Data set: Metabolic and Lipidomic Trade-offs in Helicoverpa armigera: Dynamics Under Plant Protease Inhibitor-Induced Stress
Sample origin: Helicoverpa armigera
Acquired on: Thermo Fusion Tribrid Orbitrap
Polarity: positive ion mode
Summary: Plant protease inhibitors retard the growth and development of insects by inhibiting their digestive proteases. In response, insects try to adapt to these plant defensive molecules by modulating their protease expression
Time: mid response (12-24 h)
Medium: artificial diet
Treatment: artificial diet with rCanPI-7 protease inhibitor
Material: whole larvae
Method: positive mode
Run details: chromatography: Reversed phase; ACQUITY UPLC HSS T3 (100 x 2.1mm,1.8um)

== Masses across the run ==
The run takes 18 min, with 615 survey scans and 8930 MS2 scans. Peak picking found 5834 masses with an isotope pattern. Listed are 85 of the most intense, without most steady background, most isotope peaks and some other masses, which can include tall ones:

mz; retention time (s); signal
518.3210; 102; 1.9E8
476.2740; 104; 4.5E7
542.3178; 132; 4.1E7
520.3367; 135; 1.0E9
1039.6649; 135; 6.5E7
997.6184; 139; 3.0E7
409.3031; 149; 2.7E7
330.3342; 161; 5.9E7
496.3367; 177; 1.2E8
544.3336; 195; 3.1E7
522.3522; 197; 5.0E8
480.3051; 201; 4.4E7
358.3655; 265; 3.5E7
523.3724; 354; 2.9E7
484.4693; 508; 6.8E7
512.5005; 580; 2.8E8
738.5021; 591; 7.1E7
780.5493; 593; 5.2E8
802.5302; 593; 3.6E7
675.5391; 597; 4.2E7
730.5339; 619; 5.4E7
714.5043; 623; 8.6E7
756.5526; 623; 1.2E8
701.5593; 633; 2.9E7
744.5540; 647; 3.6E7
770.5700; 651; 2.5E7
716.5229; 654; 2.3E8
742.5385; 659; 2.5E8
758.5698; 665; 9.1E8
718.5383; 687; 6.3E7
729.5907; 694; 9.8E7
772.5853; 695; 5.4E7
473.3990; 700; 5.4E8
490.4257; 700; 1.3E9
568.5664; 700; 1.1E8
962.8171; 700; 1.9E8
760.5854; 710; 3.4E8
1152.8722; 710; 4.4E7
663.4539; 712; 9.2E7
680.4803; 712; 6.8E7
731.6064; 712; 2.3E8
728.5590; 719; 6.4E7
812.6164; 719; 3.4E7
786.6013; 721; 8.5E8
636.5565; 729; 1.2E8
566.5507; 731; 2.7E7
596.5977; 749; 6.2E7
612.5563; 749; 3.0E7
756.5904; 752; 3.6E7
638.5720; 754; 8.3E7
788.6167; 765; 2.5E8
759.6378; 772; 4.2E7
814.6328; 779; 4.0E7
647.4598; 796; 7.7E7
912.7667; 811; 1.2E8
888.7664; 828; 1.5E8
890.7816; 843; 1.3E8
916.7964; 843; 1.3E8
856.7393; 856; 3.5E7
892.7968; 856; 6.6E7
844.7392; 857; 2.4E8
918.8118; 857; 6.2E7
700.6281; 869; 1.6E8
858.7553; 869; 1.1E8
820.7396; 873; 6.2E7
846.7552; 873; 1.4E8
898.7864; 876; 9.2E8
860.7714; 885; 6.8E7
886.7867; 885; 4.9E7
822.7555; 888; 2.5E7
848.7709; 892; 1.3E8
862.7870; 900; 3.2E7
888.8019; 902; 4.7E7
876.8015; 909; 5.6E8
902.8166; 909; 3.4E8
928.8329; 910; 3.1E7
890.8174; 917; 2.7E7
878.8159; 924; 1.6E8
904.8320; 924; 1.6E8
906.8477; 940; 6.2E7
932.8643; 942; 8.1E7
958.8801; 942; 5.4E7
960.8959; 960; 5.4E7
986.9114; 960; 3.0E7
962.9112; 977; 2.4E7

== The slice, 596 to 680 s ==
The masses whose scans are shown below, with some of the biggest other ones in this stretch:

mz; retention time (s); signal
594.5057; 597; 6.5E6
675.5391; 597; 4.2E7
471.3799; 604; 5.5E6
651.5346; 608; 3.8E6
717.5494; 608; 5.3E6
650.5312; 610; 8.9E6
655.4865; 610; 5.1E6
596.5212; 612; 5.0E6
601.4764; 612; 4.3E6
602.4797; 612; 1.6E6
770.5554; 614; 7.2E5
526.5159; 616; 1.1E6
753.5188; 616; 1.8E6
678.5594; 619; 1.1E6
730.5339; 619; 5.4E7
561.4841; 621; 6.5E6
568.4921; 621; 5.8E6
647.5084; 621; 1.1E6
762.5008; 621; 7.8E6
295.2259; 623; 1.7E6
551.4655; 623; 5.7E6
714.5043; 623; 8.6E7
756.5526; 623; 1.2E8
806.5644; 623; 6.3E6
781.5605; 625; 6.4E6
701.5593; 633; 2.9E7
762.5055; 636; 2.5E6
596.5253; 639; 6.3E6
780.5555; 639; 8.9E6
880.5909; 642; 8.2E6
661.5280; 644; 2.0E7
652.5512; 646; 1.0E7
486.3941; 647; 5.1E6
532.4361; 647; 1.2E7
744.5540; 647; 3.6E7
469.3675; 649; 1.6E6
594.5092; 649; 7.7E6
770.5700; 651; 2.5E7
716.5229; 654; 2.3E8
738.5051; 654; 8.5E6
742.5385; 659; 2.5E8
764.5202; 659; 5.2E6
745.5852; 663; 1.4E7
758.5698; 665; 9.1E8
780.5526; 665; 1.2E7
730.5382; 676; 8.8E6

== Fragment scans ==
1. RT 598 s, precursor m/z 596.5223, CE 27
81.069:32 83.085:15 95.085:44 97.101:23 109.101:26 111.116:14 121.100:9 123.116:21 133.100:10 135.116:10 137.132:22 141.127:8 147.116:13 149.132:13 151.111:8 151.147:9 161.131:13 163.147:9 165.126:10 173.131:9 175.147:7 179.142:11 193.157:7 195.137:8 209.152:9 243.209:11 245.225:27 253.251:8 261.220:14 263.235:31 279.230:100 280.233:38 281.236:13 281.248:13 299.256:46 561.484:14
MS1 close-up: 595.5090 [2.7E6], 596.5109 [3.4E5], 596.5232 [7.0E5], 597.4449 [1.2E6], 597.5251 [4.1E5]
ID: Likely formula C36H66O5 ([M+NH4]+, ion C36H70NO5+). Confidence 0.80.
Peak formulas, by exact mass: 81.069: C6H9+; 83.085: C6H11+; 95.085: C7H11+; 97.101: C7H13+; 109.101: C8H13+; 111.116: C8H15+; 121.100: C9H13+; 123.116: C9H15+; 133.100: C10H13+; 135.116: C10H15+; 137.132: C10H17+; 141.127: C9H17O+; 147.116: C11H15+; 149.132: C11H17+; 151.111: C10H15O+; 151.147: C11H19+; 161.131: C12H17+; 163.147: C12H19+; 165.126: C11H17O+; 173.131: C13H17+; 175.147: C13H19+; 179.142: C12H19O+; 193.157: C13H21O+; 195.137: C12H19O2+; 209.152: C13H21O2+; 243.209: C18H27+; 245.225: C18H29+; 253.251: C17H33O+; 261.220: C18H29O+; 263.235: C18H31O+; 279.230: C18H31O2+; 281.248: C18H33O2+; 299.256: C18H35O3+; 561.484: C36H65O4+ (H2O + NH3 lost)
Ranked candidates for C36H66O5 [M+NH4]+: CCCCCC=CCC(CCCCCCCCC(=O)O)OC(CC=CCCCCC)CCCCCCCCC(=O)O, p=0.08; CCCCCCC(O)CC=CCCCCCCCC(=O)OC(CC=CCCCCCCCC(=O)O)CCCCCC, p=0.06; 13-[(Z)-13-hydroxyoctadec-9-enoyl]oxyoctadec-9-enoic acid, CCCCCC(O)CCC=CCCCCCCCC(=O)OC(CCC=CCCCCCCCC(=O)O)CCCCC, p=0.03; none of these, p=0.83

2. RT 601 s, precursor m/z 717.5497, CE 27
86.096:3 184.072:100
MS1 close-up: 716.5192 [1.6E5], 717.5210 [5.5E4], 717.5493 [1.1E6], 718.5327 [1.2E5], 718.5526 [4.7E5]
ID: Likely formula C39H77N2O7P ([M+H]+, ion C39H78N2O7P+). Confidence 0.89.
Peak formulas, by exact mass: 184.072: C5H15NO4P+

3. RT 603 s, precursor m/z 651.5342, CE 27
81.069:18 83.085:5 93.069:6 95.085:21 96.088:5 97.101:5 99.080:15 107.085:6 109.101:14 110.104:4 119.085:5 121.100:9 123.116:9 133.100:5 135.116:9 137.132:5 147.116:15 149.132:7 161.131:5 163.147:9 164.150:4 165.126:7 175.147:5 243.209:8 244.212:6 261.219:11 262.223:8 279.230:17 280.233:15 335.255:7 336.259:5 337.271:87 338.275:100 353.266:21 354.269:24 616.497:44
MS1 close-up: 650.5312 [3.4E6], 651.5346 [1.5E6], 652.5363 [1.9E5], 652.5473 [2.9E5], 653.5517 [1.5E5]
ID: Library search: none. No formula scored well. Neutral losses: H2O + NH3 to 616.497. By mass alone: 163.147 C12H19+, 149.132 C11H17+, 147.116 C11H15+, 135.116 C10H15+, 123.116 C9H15+, 121.100 C9H13+, 109.101 C8H13+, 107.085 C8H11+, 95.085 C7H11+, 93.069 C7H9+, 81.069 C6H9+.

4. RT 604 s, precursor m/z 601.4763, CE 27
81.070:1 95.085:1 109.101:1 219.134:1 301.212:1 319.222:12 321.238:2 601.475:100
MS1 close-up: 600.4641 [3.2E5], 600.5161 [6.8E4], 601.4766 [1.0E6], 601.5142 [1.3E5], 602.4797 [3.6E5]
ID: Comes out with scan 1, and the two masses fit one molecule, C36H66O5, as [M+NH4]+ there and [M+Na]+ here. That would make the ion C36H66NaO5+.
Peak formulas, by exact mass: 81.070: C6H9+; 95.085: C7H11+; 109.101: C8H13+; 219.134: C12H20NaO2+; 319.222: C18H32NaO3+; 601.475: C36H66NaO5+ precursor

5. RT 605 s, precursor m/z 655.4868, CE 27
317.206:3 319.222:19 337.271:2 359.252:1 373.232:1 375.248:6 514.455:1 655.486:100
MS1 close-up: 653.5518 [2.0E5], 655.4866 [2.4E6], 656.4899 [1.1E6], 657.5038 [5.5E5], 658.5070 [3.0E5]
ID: Likely formula C39H68O6 ([M+Na]+, ion C39H68NaO6+). Confidence 0.79. Class: Glycerolipids.
Peak formulas, by exact mass: 317.206: C18H30NaO3+; 319.222: C18H32NaO3+; 655.486: C39H68NaO6+ precursor

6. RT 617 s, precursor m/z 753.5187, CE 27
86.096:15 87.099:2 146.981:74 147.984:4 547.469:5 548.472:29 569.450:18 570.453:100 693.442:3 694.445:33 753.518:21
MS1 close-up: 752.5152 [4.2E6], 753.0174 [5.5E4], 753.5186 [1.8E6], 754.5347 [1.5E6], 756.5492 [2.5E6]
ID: Likely the lipid PC 32:2 (C40H76NO8P, [M+Na]+). What was isolated is the M+1 isotope of that ion. Confidence 0.72.

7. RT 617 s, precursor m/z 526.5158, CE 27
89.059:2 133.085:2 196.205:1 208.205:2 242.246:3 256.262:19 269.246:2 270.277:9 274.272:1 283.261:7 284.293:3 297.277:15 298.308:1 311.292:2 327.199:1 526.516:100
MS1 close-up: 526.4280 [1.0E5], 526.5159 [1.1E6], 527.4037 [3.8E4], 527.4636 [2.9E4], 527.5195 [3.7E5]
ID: Ion formula probably C33H68NO3+. Confidence 0.77.
Peak formulas, by exact mass: 208.205: C14H26N+; 242.246: C15H32NO+; 256.262: C16H34NO+; 269.246: C17H33O2+; 270.277: C17H36NO+; 283.261: C18H35O2+; 284.293: C18H38NO+; 297.277: C19H37O2+; 298.308: C19H40NO+; 311.292: C20H39O2+; 526.516: C33H68NO3+ precursor

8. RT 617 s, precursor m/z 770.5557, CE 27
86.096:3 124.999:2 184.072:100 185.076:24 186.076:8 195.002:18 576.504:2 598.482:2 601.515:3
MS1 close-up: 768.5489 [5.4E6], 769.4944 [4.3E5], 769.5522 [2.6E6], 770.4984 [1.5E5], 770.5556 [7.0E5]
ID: A weak lead: PC 34:5, C42H74NO8P, [M+NH4]+. What was isolated is the M+1 isotope of that ion. Confidence 0.66.

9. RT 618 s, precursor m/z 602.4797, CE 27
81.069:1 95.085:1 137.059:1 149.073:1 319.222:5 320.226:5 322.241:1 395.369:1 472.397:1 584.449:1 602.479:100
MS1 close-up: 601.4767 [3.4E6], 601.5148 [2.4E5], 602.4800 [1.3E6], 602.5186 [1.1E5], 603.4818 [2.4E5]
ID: Ion formula probably C36H66NaO5+. What was isolated is the M+1 isotope of that ion.

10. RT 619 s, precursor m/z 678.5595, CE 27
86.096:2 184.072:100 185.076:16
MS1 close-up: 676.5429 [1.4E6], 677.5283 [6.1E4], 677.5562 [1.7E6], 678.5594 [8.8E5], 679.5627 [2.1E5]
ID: Likely the lipid SM 32:0;O2 (C37H77N2O6P, [M+H]+). What was isolated is the M+1 isotope of that ion. Confidence 0.75.

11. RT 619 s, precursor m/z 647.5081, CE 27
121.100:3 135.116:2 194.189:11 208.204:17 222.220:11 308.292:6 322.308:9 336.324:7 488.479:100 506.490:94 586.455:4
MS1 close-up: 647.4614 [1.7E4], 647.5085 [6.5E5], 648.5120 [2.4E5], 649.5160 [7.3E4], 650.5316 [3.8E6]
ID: A weak lead: PE-Cer 33:1;O2, C35H71N2O6P, [M+H]+. A better scan would help confirm this. Confidence 0.60.
Peak formulas, by exact mass: 194.189: C13H24N+; 208.204: C14H26N+; 222.220: C15H28N+; 308.292: C20H38NO+; 322.308: C21H40NO+; 336.324: C22H42NO+; 488.479: C33H62NO+; 506.490: C33H64NO2+; 586.455: C33H65NO5P+ (C2H7NO lost)

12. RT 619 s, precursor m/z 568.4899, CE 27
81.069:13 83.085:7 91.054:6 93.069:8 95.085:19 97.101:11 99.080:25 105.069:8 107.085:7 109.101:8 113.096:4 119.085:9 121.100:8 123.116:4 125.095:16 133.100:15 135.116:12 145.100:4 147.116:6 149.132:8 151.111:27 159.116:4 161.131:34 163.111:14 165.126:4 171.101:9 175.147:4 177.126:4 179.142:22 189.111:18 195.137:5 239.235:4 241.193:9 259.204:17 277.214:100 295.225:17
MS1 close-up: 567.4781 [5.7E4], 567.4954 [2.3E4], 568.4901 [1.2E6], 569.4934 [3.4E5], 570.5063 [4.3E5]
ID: Ion formula probably C34H66NO5+. Confidence 0.69.
Peak formulas, by exact mass: 81.069: C6H9+; 83.085: C6H11+; 91.054: C7H7+; 93.069: C7H9+; 95.085: C7H11+; 97.101: C7H13+; 99.080: C6H11O+; 105.069: C8H9+; 107.085: C8H11+; 109.101: C8H13+; 113.096: C7H13O+; 119.085: C9H11+; 121.100: C9H13+; 125.095: C8H13O+; 133.100: C10H13+; 135.116: C10H15+; 147.116: C11H15+; 149.132: C11H17+; 151.111: C10H15O+; 159.116: C12H15+; 161.131: C12H17+; 163.111: C11H15O+; 171.101: C9H15O3+; 177.126: C12H17O+; 179.142: C12H19O+; 189.111: C9H17O4+; 195.137: C12H19O2+; 239.235: C16H31O+; 241.193: C18H25+; 259.204: C18H27O+; 277.214: C18H29O2+; 295.225: C18H31O3+

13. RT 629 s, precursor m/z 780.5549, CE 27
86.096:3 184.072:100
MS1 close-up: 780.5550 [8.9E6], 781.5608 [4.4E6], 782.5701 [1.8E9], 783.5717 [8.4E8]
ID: Likely formula C44H78NO8P ([M+H]+, ion C44H79NO8P+). Confidence 1.00.
Peak formulas, by exact mass: 184.072: C5H15NO4P+

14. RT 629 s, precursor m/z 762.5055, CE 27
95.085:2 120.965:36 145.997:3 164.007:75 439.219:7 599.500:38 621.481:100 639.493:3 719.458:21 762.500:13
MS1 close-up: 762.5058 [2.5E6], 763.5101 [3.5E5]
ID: Likely formula C41H74NO8P ([M+Na]+, ion C41H74NNaO8P+). Confidence 0.94. Class: Glycerophospholipids.
Peak formulas, by exact mass: 164.007: C2H8NNaO4P+; 621.481: C39H66NaO4+; 719.458: C39H69NaO8P+ (C2H5N lost); 762.500: C41H74NNaO8P+ precursor

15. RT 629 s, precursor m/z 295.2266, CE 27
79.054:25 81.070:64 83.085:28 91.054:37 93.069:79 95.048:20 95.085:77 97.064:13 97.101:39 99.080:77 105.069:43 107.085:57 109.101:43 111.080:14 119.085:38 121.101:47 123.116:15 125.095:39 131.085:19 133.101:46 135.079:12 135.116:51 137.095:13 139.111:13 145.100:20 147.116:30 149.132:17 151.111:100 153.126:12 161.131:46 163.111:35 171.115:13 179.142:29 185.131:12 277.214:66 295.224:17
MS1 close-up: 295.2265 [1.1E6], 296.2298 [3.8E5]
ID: Composition C18H31O3+; not identified further. Confidence 1.00.
Peak formulas, by exact mass: 79.054: C6H7+; 81.070: C6H9+; 83.085: C6H11+; 91.054: C7H7+; 93.069: C7H9+; 95.048: C6H7O+; 95.085: C7H11+; 97.064: C6H9O+; 97.101: C7H13+; 99.080: C6H11O+; 105.069: C8H9+; 107.085: C8H11+; 109.101: C8H13+; 111.080: C7H11O+; 119.085: C9H11+; 121.101: C9H13+; 123.116: C9H15+; 125.095: C8H13O+; 131.085: C10H11+; 133.101: C10H13+; 135.079: C9H11O+; 135.116: C10H15+; 137.095: C9H13O+; 139.111: C9H15O+; 145.100: C11H13+; 147.116: C11H15+; 149.132: C11H17+; 151.111: C10H15O+; 153.126: C10H17O+; 161.131: C12H17+; 163.111: C11H15O+; 179.142: C12H19O+; 277.214: C18H29O2+ (H2O lost); 295.224: C18H31O3+ precursor

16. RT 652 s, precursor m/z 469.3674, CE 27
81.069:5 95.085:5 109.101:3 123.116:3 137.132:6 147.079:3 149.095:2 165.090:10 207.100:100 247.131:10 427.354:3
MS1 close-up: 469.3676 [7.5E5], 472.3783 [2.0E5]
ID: Likely formula C31H48O3 ([M+H]+, ion C31H49O3+). Confidence 0.82. Class: Prenol lipids.
Peak formulas, by exact mass: 81.069: C6H9+; 95.085: C7H11+; 137.132: C10H17+; 165.090: C10H13O2+; 207.100: C12H15O3+; 247.131: C15H19O3+
Ranked candidates for C31H48O3 [M+H]+: CC(=O)Oc1c(C)c(C)c2c(c1C)CCC(C)(CCCC(C)CCC=C(C)CCC=C(C)C)O2 (in silico), p=0.20; none of these, p=0.80

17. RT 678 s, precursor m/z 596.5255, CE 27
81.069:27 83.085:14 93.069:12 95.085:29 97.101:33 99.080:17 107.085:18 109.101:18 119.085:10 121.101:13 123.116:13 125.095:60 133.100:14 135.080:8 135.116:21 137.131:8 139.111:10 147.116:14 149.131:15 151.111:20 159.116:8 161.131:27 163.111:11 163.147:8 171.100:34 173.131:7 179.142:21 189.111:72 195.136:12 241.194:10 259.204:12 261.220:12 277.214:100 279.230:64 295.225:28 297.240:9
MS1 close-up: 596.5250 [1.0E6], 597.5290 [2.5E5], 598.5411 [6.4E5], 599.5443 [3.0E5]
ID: Ion formula probably C36H70NO5+. This spectrum alone may not be enough to confirm it. Confidence 0.79.
Peak formulas, by exact mass: 81.069: C6H9+; 83.085: C6H11+; 93.069: C7H9+; 95.085: C7H11+; 97.101: C7H13+; 99.080: C6H11O+; 107.085: C8H11+; 109.101: C8H13+; 119.085: C9H11+; 121.101: C9H13+; 123.116: C9H15+; 125.095: C8H13O+; 133.100: C10H13+; 135.080: C9H11O+; 135.116: C10H15+; 137.131: C10H17+; 139.111: C9H15O+; 147.116: C11H15+; 149.131: C11H17+; 151.111: C10H15O+; 159.116: C12H15+; 161.131: C12H17+; 163.111: C11H15O+; 163.147: C12H19+; 171.100: C9H15O3+; 173.131: C13H17+; 179.142: C12H19O+; 189.111: C9H17O4+; 195.136: C12H19O2+; 241.194: C18H25+; 259.204: C18H27O+; 261.220: C18H29O+; 277.214: C18H29O2+; 279.230: C18H31O2+; 295.225: C18H31O3+; 297.240: C18H33O3+

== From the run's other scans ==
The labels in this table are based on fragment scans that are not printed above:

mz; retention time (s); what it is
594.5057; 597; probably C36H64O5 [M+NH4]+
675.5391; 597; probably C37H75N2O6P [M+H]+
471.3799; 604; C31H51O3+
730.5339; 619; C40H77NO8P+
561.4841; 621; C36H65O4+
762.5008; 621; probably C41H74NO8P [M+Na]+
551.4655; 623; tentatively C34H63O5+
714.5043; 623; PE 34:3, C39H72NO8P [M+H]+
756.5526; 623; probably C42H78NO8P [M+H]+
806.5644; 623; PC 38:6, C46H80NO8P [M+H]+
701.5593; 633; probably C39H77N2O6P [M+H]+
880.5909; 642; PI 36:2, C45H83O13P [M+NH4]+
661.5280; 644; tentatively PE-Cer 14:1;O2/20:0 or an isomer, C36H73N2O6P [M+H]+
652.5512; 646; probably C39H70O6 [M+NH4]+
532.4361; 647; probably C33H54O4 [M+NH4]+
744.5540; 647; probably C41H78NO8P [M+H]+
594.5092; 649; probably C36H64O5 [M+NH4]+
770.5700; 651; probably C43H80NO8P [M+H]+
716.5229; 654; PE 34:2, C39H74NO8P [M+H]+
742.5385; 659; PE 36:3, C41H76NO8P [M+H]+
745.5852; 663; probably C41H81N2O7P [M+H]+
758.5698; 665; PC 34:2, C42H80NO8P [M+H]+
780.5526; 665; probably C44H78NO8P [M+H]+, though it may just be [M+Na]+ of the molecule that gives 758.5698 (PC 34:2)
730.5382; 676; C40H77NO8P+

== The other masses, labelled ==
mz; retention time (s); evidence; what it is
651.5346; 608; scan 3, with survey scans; probably an isotope peak of 650.5312
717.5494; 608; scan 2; probably C39H77N2O7P [M+H]+
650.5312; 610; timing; probably [M+NH4]+ of the molecule that gives 655.4865 (C39H68O6)
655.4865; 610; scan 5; probably C39H68O6 [M+Na]+
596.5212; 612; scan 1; probably C36H66O5 [M+NH4]+
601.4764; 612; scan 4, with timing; probably [M+Na]+ of the molecule that gives 596.5212 (C36H66O5)
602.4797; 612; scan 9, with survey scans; probably an isotope peak of 601.4764
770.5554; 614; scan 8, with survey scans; probably an isotope peak of 768.5488
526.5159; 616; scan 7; tentatively C33H68NO3+
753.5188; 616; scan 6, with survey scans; probably an isotope peak of 752.5154
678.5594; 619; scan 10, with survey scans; probably an isotope peak of 677.5560
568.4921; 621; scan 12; tentatively C34H66NO5+
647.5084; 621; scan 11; tentatively PE-Cer 33:1;O2, C35H71N2O6P [M+H]+
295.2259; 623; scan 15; C18H31O3+
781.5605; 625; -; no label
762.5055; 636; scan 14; probably C41H74NO8P [M+Na]+
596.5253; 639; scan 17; tentatively C36H70NO5+
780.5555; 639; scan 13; probably C44H78NO8P [M+H]+
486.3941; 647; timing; probably [M+NH4]+ of the molecule that gives 469.3675 (C31H48O3)
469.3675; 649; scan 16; probably C31H48O3 [M+H]+
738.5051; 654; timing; probably [M+Na]+ of the molecule that gives 716.5229 (PE 34:2)
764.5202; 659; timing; probably [M+Na]+ of the molecule that gives 742.5385 (PE 36:3)

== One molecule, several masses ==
- At 610 s, 2 masses probably come from one molecule, C39H68O6: 655.4865 [M+Na]+ and 650.5312 [M+NH4]+.
- At 612 s, 2 masses probably come from one molecule, C36H66O5: 596.5212 [M+NH4]+ and 601.4764 [M+Na]+.
- At 649 s, 2 masses probably come from one molecule, C31H48O3: 469.3675 [M+H]+ and 486.3941 [M+NH4]+.
- At 654 s, 2 masses probably come from one molecule, PE 34:2 (C39H74NO8P): 716.5229 [M+H]+ and 738.5051 [M+Na]+.
- At 659 s, 2 masses probably come from one molecule, PE 36:3 (C41H76NO8P): 742.5385 [M+H]+ and 764.5202 [M+Na]+.